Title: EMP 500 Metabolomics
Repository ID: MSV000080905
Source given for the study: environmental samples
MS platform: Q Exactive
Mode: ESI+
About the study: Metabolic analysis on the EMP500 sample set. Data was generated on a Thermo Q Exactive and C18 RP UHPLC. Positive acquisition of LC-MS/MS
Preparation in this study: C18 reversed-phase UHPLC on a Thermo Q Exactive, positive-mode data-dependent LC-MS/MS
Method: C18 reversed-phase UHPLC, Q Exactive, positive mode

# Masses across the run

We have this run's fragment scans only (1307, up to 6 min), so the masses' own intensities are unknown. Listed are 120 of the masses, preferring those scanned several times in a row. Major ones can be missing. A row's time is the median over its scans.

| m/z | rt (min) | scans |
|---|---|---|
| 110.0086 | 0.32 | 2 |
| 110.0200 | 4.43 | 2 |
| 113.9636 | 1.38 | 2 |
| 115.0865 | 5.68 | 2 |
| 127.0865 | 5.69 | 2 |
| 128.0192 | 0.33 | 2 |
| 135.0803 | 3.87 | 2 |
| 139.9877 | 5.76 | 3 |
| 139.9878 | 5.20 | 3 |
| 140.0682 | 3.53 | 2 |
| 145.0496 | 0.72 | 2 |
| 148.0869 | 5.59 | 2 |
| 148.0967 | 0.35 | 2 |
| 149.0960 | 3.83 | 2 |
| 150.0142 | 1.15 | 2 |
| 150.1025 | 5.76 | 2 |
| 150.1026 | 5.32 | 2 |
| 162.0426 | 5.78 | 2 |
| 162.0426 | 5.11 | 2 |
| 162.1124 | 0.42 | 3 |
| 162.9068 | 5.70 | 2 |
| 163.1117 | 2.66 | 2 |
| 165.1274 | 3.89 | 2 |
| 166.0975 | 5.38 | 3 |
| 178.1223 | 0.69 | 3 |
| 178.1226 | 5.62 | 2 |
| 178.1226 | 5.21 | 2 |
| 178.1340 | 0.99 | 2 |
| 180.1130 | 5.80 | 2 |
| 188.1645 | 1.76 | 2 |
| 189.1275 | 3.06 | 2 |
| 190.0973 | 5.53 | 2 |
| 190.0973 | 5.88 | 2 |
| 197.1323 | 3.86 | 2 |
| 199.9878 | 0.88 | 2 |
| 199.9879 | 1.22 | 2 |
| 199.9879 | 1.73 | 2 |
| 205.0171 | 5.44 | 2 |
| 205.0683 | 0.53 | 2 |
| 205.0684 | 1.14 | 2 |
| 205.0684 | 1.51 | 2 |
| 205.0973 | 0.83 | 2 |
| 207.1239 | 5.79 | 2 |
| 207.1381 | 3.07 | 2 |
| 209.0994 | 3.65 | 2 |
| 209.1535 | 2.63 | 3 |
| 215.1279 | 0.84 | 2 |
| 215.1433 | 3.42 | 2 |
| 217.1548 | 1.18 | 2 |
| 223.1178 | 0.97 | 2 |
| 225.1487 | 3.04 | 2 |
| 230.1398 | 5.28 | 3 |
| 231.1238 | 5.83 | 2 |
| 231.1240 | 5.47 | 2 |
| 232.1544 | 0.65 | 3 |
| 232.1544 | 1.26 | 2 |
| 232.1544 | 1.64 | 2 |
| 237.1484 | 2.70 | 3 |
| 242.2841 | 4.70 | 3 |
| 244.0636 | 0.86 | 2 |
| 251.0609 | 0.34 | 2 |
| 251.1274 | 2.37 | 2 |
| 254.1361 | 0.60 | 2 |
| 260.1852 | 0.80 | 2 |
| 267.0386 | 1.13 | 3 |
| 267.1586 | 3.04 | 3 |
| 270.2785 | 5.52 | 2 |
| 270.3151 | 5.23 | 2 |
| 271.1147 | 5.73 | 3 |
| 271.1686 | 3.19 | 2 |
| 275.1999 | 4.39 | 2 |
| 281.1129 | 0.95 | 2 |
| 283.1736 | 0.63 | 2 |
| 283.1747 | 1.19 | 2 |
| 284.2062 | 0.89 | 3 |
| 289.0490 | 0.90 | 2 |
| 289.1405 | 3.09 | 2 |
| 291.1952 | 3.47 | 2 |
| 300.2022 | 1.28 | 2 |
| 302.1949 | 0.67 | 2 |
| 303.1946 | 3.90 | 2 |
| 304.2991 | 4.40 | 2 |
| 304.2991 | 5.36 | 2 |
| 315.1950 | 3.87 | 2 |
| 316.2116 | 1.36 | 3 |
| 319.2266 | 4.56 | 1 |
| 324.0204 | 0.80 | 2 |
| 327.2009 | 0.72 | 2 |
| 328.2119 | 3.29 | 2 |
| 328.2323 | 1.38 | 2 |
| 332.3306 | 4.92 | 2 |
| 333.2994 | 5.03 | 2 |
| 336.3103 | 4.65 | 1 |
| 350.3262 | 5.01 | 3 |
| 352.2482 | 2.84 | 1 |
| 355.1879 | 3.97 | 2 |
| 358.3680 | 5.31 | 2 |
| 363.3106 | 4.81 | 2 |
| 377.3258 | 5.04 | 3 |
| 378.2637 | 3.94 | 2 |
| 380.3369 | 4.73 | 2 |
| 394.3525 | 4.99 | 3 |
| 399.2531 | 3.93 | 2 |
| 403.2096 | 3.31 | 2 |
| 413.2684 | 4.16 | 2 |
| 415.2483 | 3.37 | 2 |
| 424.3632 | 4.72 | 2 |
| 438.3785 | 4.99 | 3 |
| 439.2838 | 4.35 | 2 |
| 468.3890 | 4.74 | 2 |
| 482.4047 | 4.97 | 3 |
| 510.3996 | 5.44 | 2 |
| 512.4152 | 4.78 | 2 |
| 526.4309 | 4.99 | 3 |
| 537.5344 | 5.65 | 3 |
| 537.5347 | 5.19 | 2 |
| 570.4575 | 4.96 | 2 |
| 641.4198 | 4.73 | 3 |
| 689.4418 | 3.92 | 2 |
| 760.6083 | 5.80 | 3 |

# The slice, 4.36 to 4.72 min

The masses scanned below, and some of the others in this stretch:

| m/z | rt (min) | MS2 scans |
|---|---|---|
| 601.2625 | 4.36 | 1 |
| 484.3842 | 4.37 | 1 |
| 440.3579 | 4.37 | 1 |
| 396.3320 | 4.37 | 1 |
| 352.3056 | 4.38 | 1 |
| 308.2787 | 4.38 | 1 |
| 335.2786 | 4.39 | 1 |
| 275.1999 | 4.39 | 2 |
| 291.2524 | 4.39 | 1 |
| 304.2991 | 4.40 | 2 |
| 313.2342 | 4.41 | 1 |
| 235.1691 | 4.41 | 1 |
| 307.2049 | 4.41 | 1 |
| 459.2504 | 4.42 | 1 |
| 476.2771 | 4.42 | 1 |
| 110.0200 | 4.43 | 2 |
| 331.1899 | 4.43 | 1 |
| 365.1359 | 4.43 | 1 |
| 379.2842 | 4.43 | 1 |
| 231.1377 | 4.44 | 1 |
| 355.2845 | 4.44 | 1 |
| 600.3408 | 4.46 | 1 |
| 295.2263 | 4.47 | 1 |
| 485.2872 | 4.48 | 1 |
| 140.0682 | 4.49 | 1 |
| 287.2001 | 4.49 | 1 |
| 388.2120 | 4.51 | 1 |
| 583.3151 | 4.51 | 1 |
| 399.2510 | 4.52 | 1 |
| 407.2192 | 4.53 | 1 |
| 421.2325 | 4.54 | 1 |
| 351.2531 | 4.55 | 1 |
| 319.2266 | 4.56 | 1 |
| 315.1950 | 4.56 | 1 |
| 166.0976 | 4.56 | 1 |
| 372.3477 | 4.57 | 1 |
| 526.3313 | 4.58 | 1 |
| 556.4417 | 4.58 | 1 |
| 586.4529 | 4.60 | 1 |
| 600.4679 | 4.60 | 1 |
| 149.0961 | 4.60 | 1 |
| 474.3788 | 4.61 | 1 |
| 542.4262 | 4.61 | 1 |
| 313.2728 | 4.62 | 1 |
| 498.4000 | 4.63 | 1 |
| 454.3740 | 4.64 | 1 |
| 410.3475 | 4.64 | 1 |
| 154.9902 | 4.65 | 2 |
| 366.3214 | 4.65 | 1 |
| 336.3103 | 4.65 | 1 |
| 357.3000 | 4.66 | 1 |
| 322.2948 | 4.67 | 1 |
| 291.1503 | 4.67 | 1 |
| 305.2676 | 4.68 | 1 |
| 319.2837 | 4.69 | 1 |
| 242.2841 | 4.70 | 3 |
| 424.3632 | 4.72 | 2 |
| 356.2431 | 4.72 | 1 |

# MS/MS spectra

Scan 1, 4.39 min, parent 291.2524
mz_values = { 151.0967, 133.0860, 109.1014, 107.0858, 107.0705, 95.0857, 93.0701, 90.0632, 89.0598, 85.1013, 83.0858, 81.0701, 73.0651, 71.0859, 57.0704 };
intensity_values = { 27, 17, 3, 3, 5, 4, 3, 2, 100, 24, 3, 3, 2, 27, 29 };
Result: [M+H]+ of C16H34O4; a weak lead is 2-[2-(2-decoxyethoxy)ethoxy]ethanol, CCCCCCCCCCOCCOCCOCCO or something close to it. Likely class: Organooxygen compounds.
Assigned peaks:
- 57.0704 C4H9+
- 71.0859 C5H11+
- 85.1013 C6H13+
- 107.0705 C4H11O3+ loss of C12H24O
- 151.0967 C6H15O4+ loss of C10H20

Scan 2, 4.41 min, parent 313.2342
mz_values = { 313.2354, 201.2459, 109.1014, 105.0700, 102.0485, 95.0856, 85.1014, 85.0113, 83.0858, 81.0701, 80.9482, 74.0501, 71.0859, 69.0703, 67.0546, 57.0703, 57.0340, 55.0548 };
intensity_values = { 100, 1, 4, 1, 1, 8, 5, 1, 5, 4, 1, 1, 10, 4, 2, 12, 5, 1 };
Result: Elutes with scan 1, and the two masses fit one molecule, C16H34O4, as [M+H]+ there and [M+Na]+ here. [M+Na]+ of C16H34O4; a weak lead is 2-[2-(2-decoxyethoxy)ethoxy]ethanol, CCCCCCCCCCOCCOCCOCCO or something close to it. Another ion of the same compound would help confirm this.
Assigned peaks:
- 55.0548 C4H7+
- 57.0340 C3H5O+
- 57.0703 C4H9+
- 67.0546 C5H7+
- 69.0703 C5H9+
- 71.0859 C5H11+
- 81.0701 C6H9+
- 83.0858 C6H11+
- 85.1014 C6H13+
- 95.0856 C7H11+
- 105.0700 C8H9+
- 109.1014 C8H13+
- 313.2354 C16H34NaO4+ (precursor)

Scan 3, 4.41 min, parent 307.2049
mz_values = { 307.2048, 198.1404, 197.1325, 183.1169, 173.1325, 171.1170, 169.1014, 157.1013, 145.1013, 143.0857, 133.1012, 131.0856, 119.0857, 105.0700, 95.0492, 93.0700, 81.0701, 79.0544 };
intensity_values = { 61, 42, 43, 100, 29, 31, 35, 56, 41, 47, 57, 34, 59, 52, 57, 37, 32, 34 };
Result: Ion formula probably C22H27O+.
Assigned peaks:
- 79.0544 C6H7+
- 81.0701 C6H9+
- 93.0700 C7H9+
- 95.0492 C6H7O+
- 105.0700 C8H9+
- 119.0857 C9H11+ loss of C13H16O
- 131.0856 C10H11+ loss of C12H16O
- 133.1012 C10H13+ loss of C12H14O
- 143.0857 C11H11+ loss of C11H16O
- 145.1013 C11H13+ loss of C11H14O
- 157.1013 C12H13+ loss of C10H14O
- 169.1014 C13H13+ loss of C9H14O
- 171.1170 C13H15+ loss of C9H12O
- 173.1325 C13H17+ loss of C9H10O
- 183.1169 C14H15+ loss of C8H12O
- 197.1325 C15H17+ loss of C7H10O
- 198.1404 C15H18+•
- 307.2048 C22H27O+ (precursor)

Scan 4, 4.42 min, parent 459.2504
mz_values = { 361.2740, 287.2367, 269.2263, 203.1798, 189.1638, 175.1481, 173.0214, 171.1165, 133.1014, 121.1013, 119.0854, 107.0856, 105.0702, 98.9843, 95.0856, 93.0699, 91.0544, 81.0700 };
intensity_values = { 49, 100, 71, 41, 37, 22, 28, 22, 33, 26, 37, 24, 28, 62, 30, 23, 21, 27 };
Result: A weak lead: LPA 20:4, C23H39O7P, [M+H]+.
Assigned peaks:
- 81.0700 C6H9+
- 91.0544 C7H7+
- 93.0699 C7H9+
- 95.0856 C7H11+
- 98.9843 H4O4P+
- 105.0702 C8H9+
- 107.0856 C8H11+
- 119.0854 C9H11+
- 121.1013 C9H13+
- 133.1014 C10H13+
- 171.1165 C13H15+
- 173.0214 C3H10O6P+
- 175.1481 C13H19+
- 189.1638 C14H21+
- 203.1798 C15H23+
- 269.2263 C20H29+
- 287.2367 C20H31O+ loss of C3H9O6P
- 361.2740 C23H37O3+ loss of H3PO4

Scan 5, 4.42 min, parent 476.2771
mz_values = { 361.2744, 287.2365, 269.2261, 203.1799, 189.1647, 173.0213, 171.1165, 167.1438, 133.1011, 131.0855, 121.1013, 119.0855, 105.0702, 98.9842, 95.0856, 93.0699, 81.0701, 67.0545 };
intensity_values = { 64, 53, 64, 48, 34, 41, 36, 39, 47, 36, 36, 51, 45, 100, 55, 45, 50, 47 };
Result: Comes out with scan 4, and the two masses fit one molecule, C23H39O7P, as [M+H]+ there and [M+NH4]+ here. The ion is then C23H43NO7P+.
Assigned peaks:
- 67.0545 C5H7+
- 81.0701 C6H9+
- 93.0699 C7H9+
- 95.0856 C7H11+
- 98.9842 H4O4P+
- 105.0702 C8H9+
- 119.0855 C9H11+
- 121.1013 C9H13+
- 131.0855 C10H11+
- 133.1011 C10H13+
- 167.1438 C11H19O+
- 171.1165 C13H15+
- 173.0213 C3H10O6P+
- 189.1647 C14H21+
- 203.1799 C15H23+
- 269.2261 C20H29+
- 287.2365 C20H31O+

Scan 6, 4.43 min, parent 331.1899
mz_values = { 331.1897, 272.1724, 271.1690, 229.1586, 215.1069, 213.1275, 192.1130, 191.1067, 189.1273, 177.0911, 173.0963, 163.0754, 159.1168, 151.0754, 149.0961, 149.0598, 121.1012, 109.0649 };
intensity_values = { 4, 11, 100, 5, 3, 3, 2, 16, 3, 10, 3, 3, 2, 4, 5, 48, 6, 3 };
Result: Likely formula C20H26O4 ([M+H]+, ion C20H27O4+).
Assigned peaks:
- 121.1012 C9H13+
- 149.0598 C9H9O2+ loss of C11H18O2
- 149.0961 C10H13O+ loss of C10H14O3
- 151.0754 C9H11O2+ loss of C11H16O2
- 177.0911 C11H13O2+ loss of C9H14O2
- 191.1067 C12H15O2+ loss of C8H12O2
- 229.1586 C16H21O+ loss of C4H6O3
- 271.1690 C18H23O2+ loss of C2H4O2
- 331.1897 C20H27O4+ (precursor)

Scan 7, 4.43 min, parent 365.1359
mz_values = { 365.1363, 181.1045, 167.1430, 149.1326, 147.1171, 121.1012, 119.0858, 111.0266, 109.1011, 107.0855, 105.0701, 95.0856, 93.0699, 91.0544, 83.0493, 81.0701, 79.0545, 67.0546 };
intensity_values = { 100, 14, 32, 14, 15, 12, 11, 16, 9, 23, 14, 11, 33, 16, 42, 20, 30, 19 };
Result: Small ions: 149.1326 C11H17+, 147.1171 C11H15+, 121.1012 C9H13+, 119.0858 C9H11+, 109.1011 C8H13+, 107.0855 C8H11+, 105.0701 C8H9+, 95.0856 C7H11+, 93.0699 C7H9+, 91.0544 C7H7+, 83.0493 C5H7O+, 81.0701 C6H9+, 79.0545 C6H7+, 67.0546 C5H7+. Possible markers: 91.0544 (benzyl or tropylium).

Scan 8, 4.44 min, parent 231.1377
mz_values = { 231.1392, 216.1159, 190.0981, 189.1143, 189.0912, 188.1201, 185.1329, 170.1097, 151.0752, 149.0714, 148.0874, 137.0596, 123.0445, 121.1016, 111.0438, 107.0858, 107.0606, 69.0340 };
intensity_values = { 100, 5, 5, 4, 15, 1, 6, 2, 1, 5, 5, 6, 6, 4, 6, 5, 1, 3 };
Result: Composition C15H19O2+; not identified further.
Assigned peaks:
- 69.0340 C4H5O+ loss of C11H14O
- 107.0858 C8H11+ loss of C7H8O2
- 111.0438 C6H7O2+ loss of C9H12
- 121.1016 C9H13+ loss of C6H6O2
- 123.0445 C7H7O2+ loss of C8H12
- 137.0596 C8H9O2+ loss of C7H10
- 148.0874 C10H12O+•
- 170.1097 C13H14+•
- 185.1329 C14H17+ loss of CH2O2
- 189.0912 C12H13O2+ loss of C3H6
- 190.0981 C12H14O2+•
- 231.1392 C15H19O2+ (precursor)

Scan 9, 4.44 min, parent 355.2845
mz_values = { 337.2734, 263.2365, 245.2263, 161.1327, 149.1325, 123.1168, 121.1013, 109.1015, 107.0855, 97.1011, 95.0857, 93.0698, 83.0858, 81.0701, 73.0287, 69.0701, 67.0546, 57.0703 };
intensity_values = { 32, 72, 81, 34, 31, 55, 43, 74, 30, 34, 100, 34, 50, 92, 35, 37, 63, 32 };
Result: Likely formula C21H38O4 ([M+H]+, ion C21H39O4+).
Assigned peaks:
- 57.0703 C4H9+
- 67.0546 C5H7+
- 69.0701 C5H9+
- 73.0287 C3H5O2+
- 81.0701 C6H9+
- 83.0858 C6H11+
- 93.0698 C7H9+
- 95.0857 C7H11+
- 97.1011 C7H13+
- 107.0855 C8H11+
- 109.1015 C8H13+
- 121.1013 C9H13+
- 123.1168 C9H15+
- 149.1325 C11H17+
- 161.1327 C12H17+
- 245.2263 C18H29+
- 263.2365 C18H31O+ loss of C3H8O3
- 337.2734 C21H37O3+ loss of H2O

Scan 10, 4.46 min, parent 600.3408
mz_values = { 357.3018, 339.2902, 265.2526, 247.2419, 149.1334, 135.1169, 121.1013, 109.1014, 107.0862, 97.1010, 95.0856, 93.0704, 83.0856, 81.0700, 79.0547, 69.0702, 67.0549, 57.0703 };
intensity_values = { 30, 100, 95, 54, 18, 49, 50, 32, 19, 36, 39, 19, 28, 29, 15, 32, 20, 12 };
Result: A weak lead: SQMG 18:1, C27H50O11S, [M+NH4]+.
Assigned peaks:
- 57.0703 C4H9+
- 67.0549 C5H7+
- 69.0702 C5H9+
- 79.0547 C6H7+
- 81.0700 C6H9+
- 83.0856 C6H11+
- 93.0704 C7H9+
- 95.0856 C7H11+
- 97.1010 C7H13+
- 107.0862 C8H11+
- 109.1014 C8H13+
- 121.1013 C9H13+
- 135.1169 C10H15+
- 149.1334 C11H17+
- 247.2419 C18H31+
- 265.2526 C18H33O+
- 339.2902 C21H39O3+
- 357.3018 C21H41O4+

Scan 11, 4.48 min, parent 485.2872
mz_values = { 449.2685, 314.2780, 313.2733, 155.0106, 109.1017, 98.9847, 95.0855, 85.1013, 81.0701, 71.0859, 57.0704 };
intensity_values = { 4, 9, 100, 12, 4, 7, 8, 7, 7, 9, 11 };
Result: Tentative: LPG 16:0 (C22H45O9P, [M+H]+). The spectrum gives chain length, not branching or attachment site.
Assigned peaks:
- 109.1017 C8H13+
- 155.0106 C3H8O5P+
- 313.2733 C19H37O3+ loss of C3H9O6P
- 449.2685 C22H42O7P+ loss of 2 H2O

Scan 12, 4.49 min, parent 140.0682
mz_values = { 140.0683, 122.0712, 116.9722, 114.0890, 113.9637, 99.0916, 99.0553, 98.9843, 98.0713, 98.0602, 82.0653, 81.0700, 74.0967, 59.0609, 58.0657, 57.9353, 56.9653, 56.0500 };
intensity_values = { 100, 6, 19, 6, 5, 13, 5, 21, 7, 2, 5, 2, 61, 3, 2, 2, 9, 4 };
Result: Small ions: 99.0553 C4H7N2O+, 98.0713 C4H8N3+, 56.0500 C3H6N+.

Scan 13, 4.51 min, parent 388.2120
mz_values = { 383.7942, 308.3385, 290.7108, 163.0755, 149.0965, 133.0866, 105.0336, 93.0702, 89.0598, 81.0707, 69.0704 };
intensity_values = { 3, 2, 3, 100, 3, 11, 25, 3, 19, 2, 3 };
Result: Ion formula probably C22H30NO5+.
Assigned peaks:
- 105.0336 C7H5O+
- 163.0755 C10H11O2+

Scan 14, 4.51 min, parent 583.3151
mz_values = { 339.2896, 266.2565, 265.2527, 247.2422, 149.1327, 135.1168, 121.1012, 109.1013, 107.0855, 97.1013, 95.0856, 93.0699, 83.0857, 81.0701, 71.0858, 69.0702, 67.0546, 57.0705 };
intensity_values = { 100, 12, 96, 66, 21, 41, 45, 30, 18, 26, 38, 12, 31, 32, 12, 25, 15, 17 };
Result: Comes out with scan 10, and the two masses fit one molecule, C27H50O11S, as [M+NH4]+ there and [M+H]+ here. A weak lead: SQMG 18:1, C27H50O11S, [M+H]+.
Assigned peaks:
- 57.0705 C4H9+
- 67.0546 C5H7+
- 69.0702 C5H9+
- 71.0858 C5H11+
- 81.0701 C6H9+
- 83.0857 C6H11+
- 93.0699 C7H9+
- 95.0856 C7H11+
- 97.1013 C7H13+
- 107.0855 C8H11+
- 109.1013 C8H13+
- 121.1012 C9H13+
- 135.1168 C10H15+
- 149.1327 C11H17+
- 247.2422 C18H31+
- 265.2527 C18H33O+
- 339.2896 C21H39O3+

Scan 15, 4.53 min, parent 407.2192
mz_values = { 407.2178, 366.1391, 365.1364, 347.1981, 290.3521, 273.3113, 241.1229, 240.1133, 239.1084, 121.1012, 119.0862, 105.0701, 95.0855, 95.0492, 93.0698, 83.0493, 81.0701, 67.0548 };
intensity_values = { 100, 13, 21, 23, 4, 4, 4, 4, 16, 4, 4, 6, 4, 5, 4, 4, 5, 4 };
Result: [M+Na]+ of C24H32O4; a weak lead is Megestrol acetate, CC(=O)OC1(C(C)=O)CCC2C3C=C(C)C4=CC(=O)CCC4(C)C3CCC21C or something close to it. Likely class: Steroids and steroid derivatives.
Assigned peaks:
- 67.0548 C5H7+
- 81.0701 C6H9+
- 83.0493 C5H7O+
- 93.0698 C7H9+
- 95.0492 C6H7O+
- 95.0855 C7H11+
- 105.0701 C8H9+
- 119.0862 C9H11+
- 121.1012 C9H13+
- 241.1229 C16H17O2+ loss of C8H15NaO2
- 347.1981 C22H28NaO2+ loss of C2H4O2
- 407.2178 C24H32NaO4+ (precursor)
Ranked candidates for C24H32O4 [M+Na]+:
- Megestrol acetate, CC(=O)OC1(C(C)=O)CCC2C3C=C(C)C4=CC(=O)CCC4(C)C3CCC21C: 0.37
- CC(=O)OC1CC2C3C=C(C)C4=CC(=O)CCC4(C)C3CCC2(C)C1C(C)=O: 0.10
- CC(=O)OCC=C1CCC2C3CC(C)C4=CC(=O)C=CC4(C)C3C(O)CC12C: 0.08
- C=C1C(=O)C=CC2(C)C1CCC1C2CCC2(C)C1CCC2(OC(C)=O)C(C)=O: 0.04
- something else: 0.41

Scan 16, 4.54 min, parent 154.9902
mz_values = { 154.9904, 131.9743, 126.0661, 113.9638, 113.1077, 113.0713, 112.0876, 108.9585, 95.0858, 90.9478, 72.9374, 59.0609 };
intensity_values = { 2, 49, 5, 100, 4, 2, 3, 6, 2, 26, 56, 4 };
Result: Likely inorganic or metal-containing ion.

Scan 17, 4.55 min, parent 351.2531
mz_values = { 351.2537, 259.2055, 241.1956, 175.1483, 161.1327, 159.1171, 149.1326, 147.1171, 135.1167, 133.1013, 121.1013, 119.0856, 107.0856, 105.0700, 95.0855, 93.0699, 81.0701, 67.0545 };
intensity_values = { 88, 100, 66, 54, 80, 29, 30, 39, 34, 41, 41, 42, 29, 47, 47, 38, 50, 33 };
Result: Probably MG 18:4, C21H34O4, as [M+H]+.
Assigned peaks:
- 67.0545 C5H7+
- 81.0701 C6H9+
- 93.0699 C7H9+
- 95.0855 C7H11+
- 105.0700 C8H9+
- 107.0856 C8H11+
- 119.0856 C9H11+
- 121.1013 C9H13+
- 133.1013 C10H13+
- 135.1167 C10H15+
- 147.1171 C11H15+
- 149.1326 C11H17+
- 159.1171 C12H15+ loss of C9H20O4
- 161.1327 C12H17+ loss of C9H18O4
- 175.1483 C13H19+ loss of C8H16O4
- 241.1956 C18H25+
- 259.2055 C18H27O+ loss of C3H8O3
- 351.2537 C21H35O4+ (precursor)

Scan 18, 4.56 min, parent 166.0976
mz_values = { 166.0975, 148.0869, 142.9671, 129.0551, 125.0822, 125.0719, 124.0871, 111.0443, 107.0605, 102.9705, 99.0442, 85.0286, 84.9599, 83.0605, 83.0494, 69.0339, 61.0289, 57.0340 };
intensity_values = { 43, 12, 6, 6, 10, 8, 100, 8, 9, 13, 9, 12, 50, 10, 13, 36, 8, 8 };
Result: Likely formula C8H11N3O ([M+H]+, ion C8H12N3O+).
Assigned peaks:
- 57.0340 C3H5O+ loss of C5H7N3
- 69.0339 C4H5O+ loss of C4H7N3
- 83.0494 C5H7O+ loss of C3H5N3
- 83.0605 C4H7N2+ loss of C4H5NO
- 107.0605 C6H7N2+ loss of C2H5NO
- 124.0871 C6H10N3+ loss of C2H2O
- 125.0719 C6H9N2O+ loss of C2H3N
- 148.0869 C8H10N3+ loss of H2O
- 166.0975 C8H12N3O+ (precursor)

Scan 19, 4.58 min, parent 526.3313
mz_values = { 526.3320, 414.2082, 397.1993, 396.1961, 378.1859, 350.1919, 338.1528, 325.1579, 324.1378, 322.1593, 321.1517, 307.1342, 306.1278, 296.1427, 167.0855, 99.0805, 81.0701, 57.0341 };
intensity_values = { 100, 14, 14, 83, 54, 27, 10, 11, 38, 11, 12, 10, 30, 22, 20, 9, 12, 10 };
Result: Small ions: 99.0805 C6H11O+, 81.0701 C6H9+, 57.0341 C3H5O+.

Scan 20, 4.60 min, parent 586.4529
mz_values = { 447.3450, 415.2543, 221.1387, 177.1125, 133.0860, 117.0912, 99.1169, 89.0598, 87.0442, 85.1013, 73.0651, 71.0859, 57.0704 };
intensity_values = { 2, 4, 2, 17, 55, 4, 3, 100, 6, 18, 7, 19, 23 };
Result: [M+NH4]+ of C29H60O10; a weak lead is CCCCCCCCCCCOCCOCCOCCOCCOCCOCCOCCOCCOCCO or something close to it.
Assigned peaks:
- 57.0704 C4H9+
- 71.0859 C5H11+
- 73.0651 C4H9O+
- 85.1013 C6H13+
- 87.0442 C4H7O2+
- 89.0598 C4H9O2+
- 133.0860 C6H13O3+
- 177.1125 C8H17O4+
- 415.2543 C18H39O10+ loss of C11H25N

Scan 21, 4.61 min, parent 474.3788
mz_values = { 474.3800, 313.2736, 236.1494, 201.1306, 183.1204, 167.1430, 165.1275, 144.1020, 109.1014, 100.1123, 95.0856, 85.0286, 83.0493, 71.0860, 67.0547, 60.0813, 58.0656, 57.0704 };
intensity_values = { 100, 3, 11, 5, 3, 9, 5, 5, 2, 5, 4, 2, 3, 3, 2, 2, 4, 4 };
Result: Level 3: LDGTS 16:0 | C26H51NO6 | [M+H]+.
Assigned peaks:
- 57.0704 C4H9+
- 58.0656 C3H8N+
- 67.0547 C5H7+
- 71.0860 C5H11+
- 83.0493 C5H7O+
- 85.0286 C4H5O2+
- 95.0856 C7H11+
- 100.1123 C6H14N+
- 109.1014 C8H13+
- 144.1020 C7H14NO2+
- 165.1275 C11H17O+
- 167.1430 C11H19O+
- 236.1494 C10H22NO5+
- 313.2736 C19H37O3+ loss of C7H15NO3
- 474.3800 C26H52NO6+ (precursor)

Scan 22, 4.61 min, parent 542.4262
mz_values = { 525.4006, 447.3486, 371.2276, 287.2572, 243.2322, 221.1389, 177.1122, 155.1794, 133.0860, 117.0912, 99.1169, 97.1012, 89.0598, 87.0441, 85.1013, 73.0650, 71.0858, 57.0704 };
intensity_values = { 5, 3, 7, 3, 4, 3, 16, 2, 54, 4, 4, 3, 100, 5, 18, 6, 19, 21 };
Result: [M+NH4]+ of C27H56O9; a weak lead is CCCCCCCCCCCOCCOCCOCCOCCOCCOCCOCCOCCO or something close to it.
Assigned peaks:
- 57.0704 C4H9+
- 71.0858 C5H11+
- 73.0650 C4H9O+
- 85.1013 C6H13+
- 87.0441 C4H7O2+
- 89.0598 C4H9O2+
- 117.0912 C6H13O2+
- 133.0860 C6H13O3+
- 177.1122 C8H17O4+
- 243.2322 C15H31O2+
- 371.2276 C16H35O9+ loss of C11H25N
- 525.4006 C27H57O9+ loss of NH3

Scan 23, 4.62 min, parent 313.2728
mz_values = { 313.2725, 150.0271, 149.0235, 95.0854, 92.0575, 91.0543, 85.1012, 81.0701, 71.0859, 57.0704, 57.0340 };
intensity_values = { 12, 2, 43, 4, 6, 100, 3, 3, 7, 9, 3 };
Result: A weak lead: MG 16:0, C19H38O4, [M+H-H2O]+.
Assigned peaks:
- 57.0704 C4H9+
- 71.0859 C5H11+
- 91.0543 C7H7+
- 313.2725 C19H37O3+ (precursor)

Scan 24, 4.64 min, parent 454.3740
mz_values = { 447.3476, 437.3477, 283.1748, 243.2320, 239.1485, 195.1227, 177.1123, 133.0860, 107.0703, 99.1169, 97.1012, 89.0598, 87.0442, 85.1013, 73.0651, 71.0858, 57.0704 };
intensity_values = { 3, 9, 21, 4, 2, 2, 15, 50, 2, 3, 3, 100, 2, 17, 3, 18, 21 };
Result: [M+NH4]+ of C23H48O7; a weak lead is CCCCCCCCCCCOCCOCCOCCOCCOCCOCCO or something close to it. Likely class: Organooxygen compounds.
Assigned peaks:
- 57.0704 C4H9+
- 71.0858 C5H11+
- 85.1013 C6H13+
- 89.0598 C4H9O2+
- 133.0860 C6H13O3+
- 177.1123 C8H17O4+
- 283.1748 C12H27O7+ loss of C11H25N
- 437.3477 C23H49O7+ loss of NH3

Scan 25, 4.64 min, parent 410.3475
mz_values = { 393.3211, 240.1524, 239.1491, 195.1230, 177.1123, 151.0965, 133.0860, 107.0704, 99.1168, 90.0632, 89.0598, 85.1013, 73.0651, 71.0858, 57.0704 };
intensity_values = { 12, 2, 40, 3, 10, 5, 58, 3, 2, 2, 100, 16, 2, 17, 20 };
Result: [M+NH4]+ of C21H44O6; a weak lead is 2-[2-[2-[2-(2-undecoxyethoxy)ethoxy]ethoxy]ethoxy]ethanol, CCCCCCCCCCCOCCOCCOCCOCCOCCO or something close to it. Likely class: Organooxygen compounds.
Assigned peaks:
- 57.0704 C4H9+
- 71.0858 C5H11+
- 85.1013 C6H13+
- 151.0965 C6H15O4+
- 239.1491 C10H23O6+ loss of C11H25N
- 393.3211 C21H45O6+ loss of NH3

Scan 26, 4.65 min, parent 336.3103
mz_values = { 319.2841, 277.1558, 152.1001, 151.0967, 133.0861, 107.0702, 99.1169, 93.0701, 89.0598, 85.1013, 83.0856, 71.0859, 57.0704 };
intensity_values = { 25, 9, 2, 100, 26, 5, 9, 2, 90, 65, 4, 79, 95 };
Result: [M+NH4]+ of C18H38O4; a weak lead is Triethylene Glycol Monododecyl Ether, CCCCCCCCCCCCOCCOCCOCCO or something close to it. Likely class: Organooxygen compounds.
Assigned peaks:
- 57.0704 C4H9+
- 71.0859 C5H11+
- 85.1013 C6H13+
- 99.1169 C7H15+
- 107.0702 C4H11O3+
- 151.0967 C6H15O4+ loss of C12H27N
- 319.2841 C18H39O4+ loss of NH3

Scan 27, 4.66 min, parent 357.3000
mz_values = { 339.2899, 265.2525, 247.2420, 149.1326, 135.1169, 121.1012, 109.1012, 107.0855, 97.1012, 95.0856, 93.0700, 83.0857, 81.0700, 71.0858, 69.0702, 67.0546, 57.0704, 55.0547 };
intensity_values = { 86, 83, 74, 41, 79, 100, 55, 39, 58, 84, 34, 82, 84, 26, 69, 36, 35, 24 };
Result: Composition C21H41O4+; not identified further.
Assigned peaks:
- 55.0547 C4H7+
- 57.0704 C4H9+
- 67.0546 C5H7+
- 69.0702 C5H9+
- 71.0858 C5H11+
- 81.0700 C6H9+
- 83.0857 C6H11+
- 93.0700 C7H9+
- 95.0856 C7H11+
- 97.1012 C7H13+
- 107.0855 C8H11+
- 109.1012 C8H13+
- 121.1012 C9H13+
- 135.1169 C10H15+
- 149.1326 C11H17+
- 247.2420 C18H31+
- 265.2525 C18H33O+ loss of C3H8O3
- 339.2899 C21H39O3+ loss of H2O

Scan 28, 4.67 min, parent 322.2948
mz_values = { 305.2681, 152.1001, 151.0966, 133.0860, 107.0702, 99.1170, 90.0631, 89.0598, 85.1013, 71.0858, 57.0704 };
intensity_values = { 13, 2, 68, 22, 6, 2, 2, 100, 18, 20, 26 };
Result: [M+NH4]+ of C17H36O4; probably 2-[2-(2-undecoxyethoxy)ethoxy]ethanol, CCCCCCCCCCCOCCOCCOCCO or a near isomer. Likely class: Organooxygen compounds.
Assigned peaks:
- 57.0704 C4H9+
- 71.0858 C5H11+
- 85.1013 C6H13+
- 107.0702 C4H11O3+
- 151.0966 C6H15O4+ loss of C11H25N
- 305.2681 C17H37O4+ loss of NH3

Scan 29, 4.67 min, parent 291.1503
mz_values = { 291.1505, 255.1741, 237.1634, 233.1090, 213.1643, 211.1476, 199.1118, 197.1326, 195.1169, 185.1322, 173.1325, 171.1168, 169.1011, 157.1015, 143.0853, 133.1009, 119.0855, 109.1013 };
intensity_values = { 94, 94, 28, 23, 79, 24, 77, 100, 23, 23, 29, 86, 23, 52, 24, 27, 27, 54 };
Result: Ion formula probably C19H24K+. Another ion of the same compound would help confirm this.
Assigned peaks:
- 109.1013 C8H13+ loss of C11H11K
- 119.0855 C9H11+ loss of C10H13K
- 133.1009 C10H13+ loss of C9H11K
- 143.0853 C11H11+ loss of C8H13K
- 157.1015 C12H13+ loss of C7H11K
- 169.1011 C13H13+ loss of C6H11K
- 171.1168 C13H15+ loss of C6H9K
- 173.1325 C13H17+ loss of C6H7K
- 185.1322 C14H17+ loss of C5H7K
- 195.1169 C15H15+ loss of C4H9K
- 197.1326 C15H17+ loss of C4H7K
- 211.1476 C16H19+ loss of C3H5K
- 213.1643 C16H21+ loss of C3H3K
- 237.1634 C18H21+ loss of CH3K
- 291.1505 C19H24K+ (precursor)

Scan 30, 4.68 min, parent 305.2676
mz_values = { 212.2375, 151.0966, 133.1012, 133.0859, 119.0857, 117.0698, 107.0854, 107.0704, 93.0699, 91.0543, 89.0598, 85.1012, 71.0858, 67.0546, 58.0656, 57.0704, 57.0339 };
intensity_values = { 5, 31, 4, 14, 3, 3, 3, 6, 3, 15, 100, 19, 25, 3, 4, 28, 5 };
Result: Appears at about the same time as scan 28, and together they fit one molecule, C17H36O4, as [M+NH4]+ there and [M+H]+ here. [M+H]+ of C17H36O4; a weak lead is 2-[2-(2-undecoxyethoxy)ethoxy]ethanol, CCCCCCCCCCCOCCOCCOCCO or something close to it.
Assigned peaks:
- 57.0339 C3H5O+
- 57.0704 C4H9+
- 71.0858 C5H11+
- 85.1012 C6H13+
- 91.0543 C7H7+
- 107.0704 C4H11O3+ loss of C13H26O
- 151.0966 C6H15O4+ loss of C11H22

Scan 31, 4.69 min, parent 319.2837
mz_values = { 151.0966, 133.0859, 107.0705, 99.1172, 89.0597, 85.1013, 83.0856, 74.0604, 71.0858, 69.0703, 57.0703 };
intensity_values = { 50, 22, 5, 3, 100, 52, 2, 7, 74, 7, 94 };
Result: Comes out with scan 26, and the two masses fit one molecule, C18H38O4, as [M+NH4]+ there and [M+H]+ here. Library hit: Triethylene Glycol Monododecyl Ether; C18H38O4; [M+H]+; CCCCCCCCCCCCOCCOCCOCCO. Chain, branch and double-bond positions are not determined.
Assigned peaks:
- 57.0703 C4H9+
- 71.0858 C5H11+
- 85.1013 C6H13+
- 99.1172 C7H15+
- 107.0705 C4H11O3+
- 151.0966 C6H15O4+ loss of C12H24

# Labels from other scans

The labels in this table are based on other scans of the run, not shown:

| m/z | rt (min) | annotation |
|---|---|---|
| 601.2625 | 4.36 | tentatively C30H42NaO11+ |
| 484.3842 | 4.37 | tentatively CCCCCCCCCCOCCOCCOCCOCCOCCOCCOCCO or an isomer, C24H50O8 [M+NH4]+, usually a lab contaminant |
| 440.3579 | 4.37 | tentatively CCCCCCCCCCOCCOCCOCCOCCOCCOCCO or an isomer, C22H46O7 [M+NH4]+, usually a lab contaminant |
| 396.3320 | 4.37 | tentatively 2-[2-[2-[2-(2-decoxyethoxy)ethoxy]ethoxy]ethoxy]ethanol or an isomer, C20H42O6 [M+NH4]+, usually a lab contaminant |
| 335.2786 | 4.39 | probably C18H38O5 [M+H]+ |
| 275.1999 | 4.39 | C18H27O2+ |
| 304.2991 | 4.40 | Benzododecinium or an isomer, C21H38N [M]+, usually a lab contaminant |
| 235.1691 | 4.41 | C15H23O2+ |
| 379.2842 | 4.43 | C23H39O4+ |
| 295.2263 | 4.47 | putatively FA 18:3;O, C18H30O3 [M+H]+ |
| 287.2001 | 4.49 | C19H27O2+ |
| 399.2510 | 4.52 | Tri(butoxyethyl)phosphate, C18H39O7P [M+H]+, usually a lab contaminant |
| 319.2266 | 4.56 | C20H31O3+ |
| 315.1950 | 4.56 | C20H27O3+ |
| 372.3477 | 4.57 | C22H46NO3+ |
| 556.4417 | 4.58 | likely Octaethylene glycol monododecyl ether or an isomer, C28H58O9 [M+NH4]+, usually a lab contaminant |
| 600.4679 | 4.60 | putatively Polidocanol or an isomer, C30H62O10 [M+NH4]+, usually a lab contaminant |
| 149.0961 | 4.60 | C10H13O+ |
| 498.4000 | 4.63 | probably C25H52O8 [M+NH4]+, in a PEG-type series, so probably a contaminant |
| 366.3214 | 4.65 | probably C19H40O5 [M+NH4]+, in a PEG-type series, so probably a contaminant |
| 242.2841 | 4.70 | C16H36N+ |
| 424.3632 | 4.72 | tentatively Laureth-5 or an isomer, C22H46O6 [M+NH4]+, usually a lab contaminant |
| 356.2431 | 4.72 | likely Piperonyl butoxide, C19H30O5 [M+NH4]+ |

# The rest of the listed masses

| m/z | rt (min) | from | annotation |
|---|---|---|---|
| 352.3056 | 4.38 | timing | probably [M+NH4]+ of the molecule that gives 335.2786 (C18H38O5) |
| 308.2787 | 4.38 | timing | probably [M+NH4]+ of the molecule that gives 291.2524 (tentatively 2-[2-(2-decoxyethoxy)ethoxy]ethanol or an isomer), usually a lab contaminant |
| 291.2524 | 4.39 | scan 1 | tentatively 2-[2-(2-decoxyethoxy)ethoxy]ethanol or an isomer, C16H34O4 [M+H]+, usually a lab contaminant |
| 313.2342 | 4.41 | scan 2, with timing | probably [M+Na]+ of the molecule that gives 291.2524 (tentatively 2-[2-(2-decoxyethoxy)ethoxy]ethanol or an isomer), usually a lab contaminant |
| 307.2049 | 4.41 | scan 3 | tentatively C22H27O+ |
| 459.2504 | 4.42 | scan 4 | tentatively LPA 20:4, C23H39O7P [M+H]+ |
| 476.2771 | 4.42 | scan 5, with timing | probably [M+NH4]+ of the molecule that gives 459.2504 (tentatively LPA 20:4) |
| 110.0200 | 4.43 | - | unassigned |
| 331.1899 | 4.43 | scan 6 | probably C20H26O4 [M+H]+ |
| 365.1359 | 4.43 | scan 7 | unassigned |
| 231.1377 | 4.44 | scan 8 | C15H19O2+ |
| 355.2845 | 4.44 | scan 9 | probably C21H38O4 [M+H]+ |
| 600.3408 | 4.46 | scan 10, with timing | probably [M+NH4]+ of the molecule that gives 583.3151 (tentatively SQMG 18:1) |
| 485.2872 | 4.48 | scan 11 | tentatively LPG 16:0 or an isomer, C22H45O9P [M+H]+ |
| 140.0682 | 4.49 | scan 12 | unassigned |
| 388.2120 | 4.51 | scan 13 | tentatively C22H30NO5+ |
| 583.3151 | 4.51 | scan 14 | tentatively SQMG 18:1, C27H50O11S [M+H]+ |
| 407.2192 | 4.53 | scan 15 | tentatively Megestrol acetate or an isomer, C24H32O4 [M+Na]+ |
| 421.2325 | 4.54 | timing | probably [M+Na]+ of the molecule that gives 399.2510 (Tri(butoxyethyl)phosphate), usually a lab contaminant |
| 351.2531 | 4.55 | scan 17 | likely MG 18:4, C21H34O4 [M+H]+ |
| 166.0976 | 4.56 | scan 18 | probably C8H11N3O [M+H]+ |
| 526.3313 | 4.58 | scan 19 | unassigned |
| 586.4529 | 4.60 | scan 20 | tentatively CCCCCCCCCCCOCCOCCOCCOCCOCCOCCOCCOCCOCCO or an isomer, C29H60O10 [M+NH4]+, usually a lab contaminant |
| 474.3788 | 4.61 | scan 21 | LDGTS 16:0, C26H51NO6 [M+H]+ |
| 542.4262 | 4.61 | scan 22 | tentatively CCCCCCCCCCCOCCOCCOCCOCCOCCOCCOCCOCCO or an isomer, C27H56O9 [M+NH4]+, usually a lab contaminant |
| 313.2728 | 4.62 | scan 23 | tentatively MG 16:0, C19H38O4 [M+H-H2O]+ |
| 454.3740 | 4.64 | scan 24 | tentatively CCCCCCCCCCCOCCOCCOCCOCCOCCOCCO or an isomer, C23H48O7 [M+NH4]+, usually a lab contaminant |
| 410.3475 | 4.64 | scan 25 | tentatively 2-[2-[2-[2-(2-undecoxyethoxy)ethoxy]ethoxy]ethoxy]ethanol or an isomer, C21H44O6 [M+NH4]+, usually a lab contaminant |
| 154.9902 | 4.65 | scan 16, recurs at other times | probably an inorganic or metal-containing ion (perhaps background, or a peak's tail) |
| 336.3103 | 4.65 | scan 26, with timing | probably [M+NH4]+ of the molecule that gives 319.2837 (putatively Triethylene Glycol Monododecyl Ether or an isomer), usually a lab contaminant |
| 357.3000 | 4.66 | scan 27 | C21H41O4+ |
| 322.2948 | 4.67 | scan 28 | likely 2-[2-(2-undecoxyethoxy)ethoxy]ethanol or an isomer, C17H36O4 [M+NH4]+, usually a lab contaminant |
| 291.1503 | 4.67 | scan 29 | tentatively C19H24K+ |
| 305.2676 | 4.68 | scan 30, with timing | probably [M+H]+ of the molecule that gives 322.2948 (likely 2-[2-(2-undecoxyethoxy)ethoxy]ethanol or an isomer), usually a lab contaminant |
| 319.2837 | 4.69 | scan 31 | putatively Triethylene Glycol Monododecyl Ether or an isomer, C18H38O4 [M+H]+, usually a lab contaminant |

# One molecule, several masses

- At 4.39 min, 2 masses probably come from one molecule, C18H38O5: 335.2786 [M+H]+ and 352.3056 [M+NH4]+.
- At 4.39 min, 3 masses probably come from one molecule, tentatively 2-[2-(2-decoxyethoxy)ethoxy]ethanol or an isomer (C16H34O4), usually a lab contaminant: 291.2524 [M+H]+, 313.2342 [M+Na]+ and 308.2787 [M+NH4]+.
- At 4.42 min, 2 masses probably come from one molecule, tentatively LPA 20:4 (C23H39O7P): 459.2504 [M+H]+ and 476.2771 [M+NH4]+.
- At 4.51 min, 2 masses probably come from one molecule, tentatively SQMG 18:1 (C27H50O11S): 583.3151 [M+H]+ and 600.3408 [M+NH4]+.
- At 4.52 min, 2 masses probably come from one molecule, Tri(butoxyethyl)phosphate (C18H39O7P), usually a lab contaminant: 399.2510 [M+H]+ and 421.2325 [M+Na]+.
- At 4.67 min, 2 masses probably come from one molecule, likely 2-[2-(2-undecoxyethoxy)ethoxy]ethanol or an isomer (C17H36O4), usually a lab contaminant: 322.2948 [M+NH4]+ and 305.2676 [M+H]+.
- At 4.69 min, 2 masses probably come from one molecule, putatively Triethylene Glycol Monododecyl Ether or an isomer (C18H38O4), usually a lab contaminant: 319.2837 [M+H]+ and 336.3103 [M+NH4]+.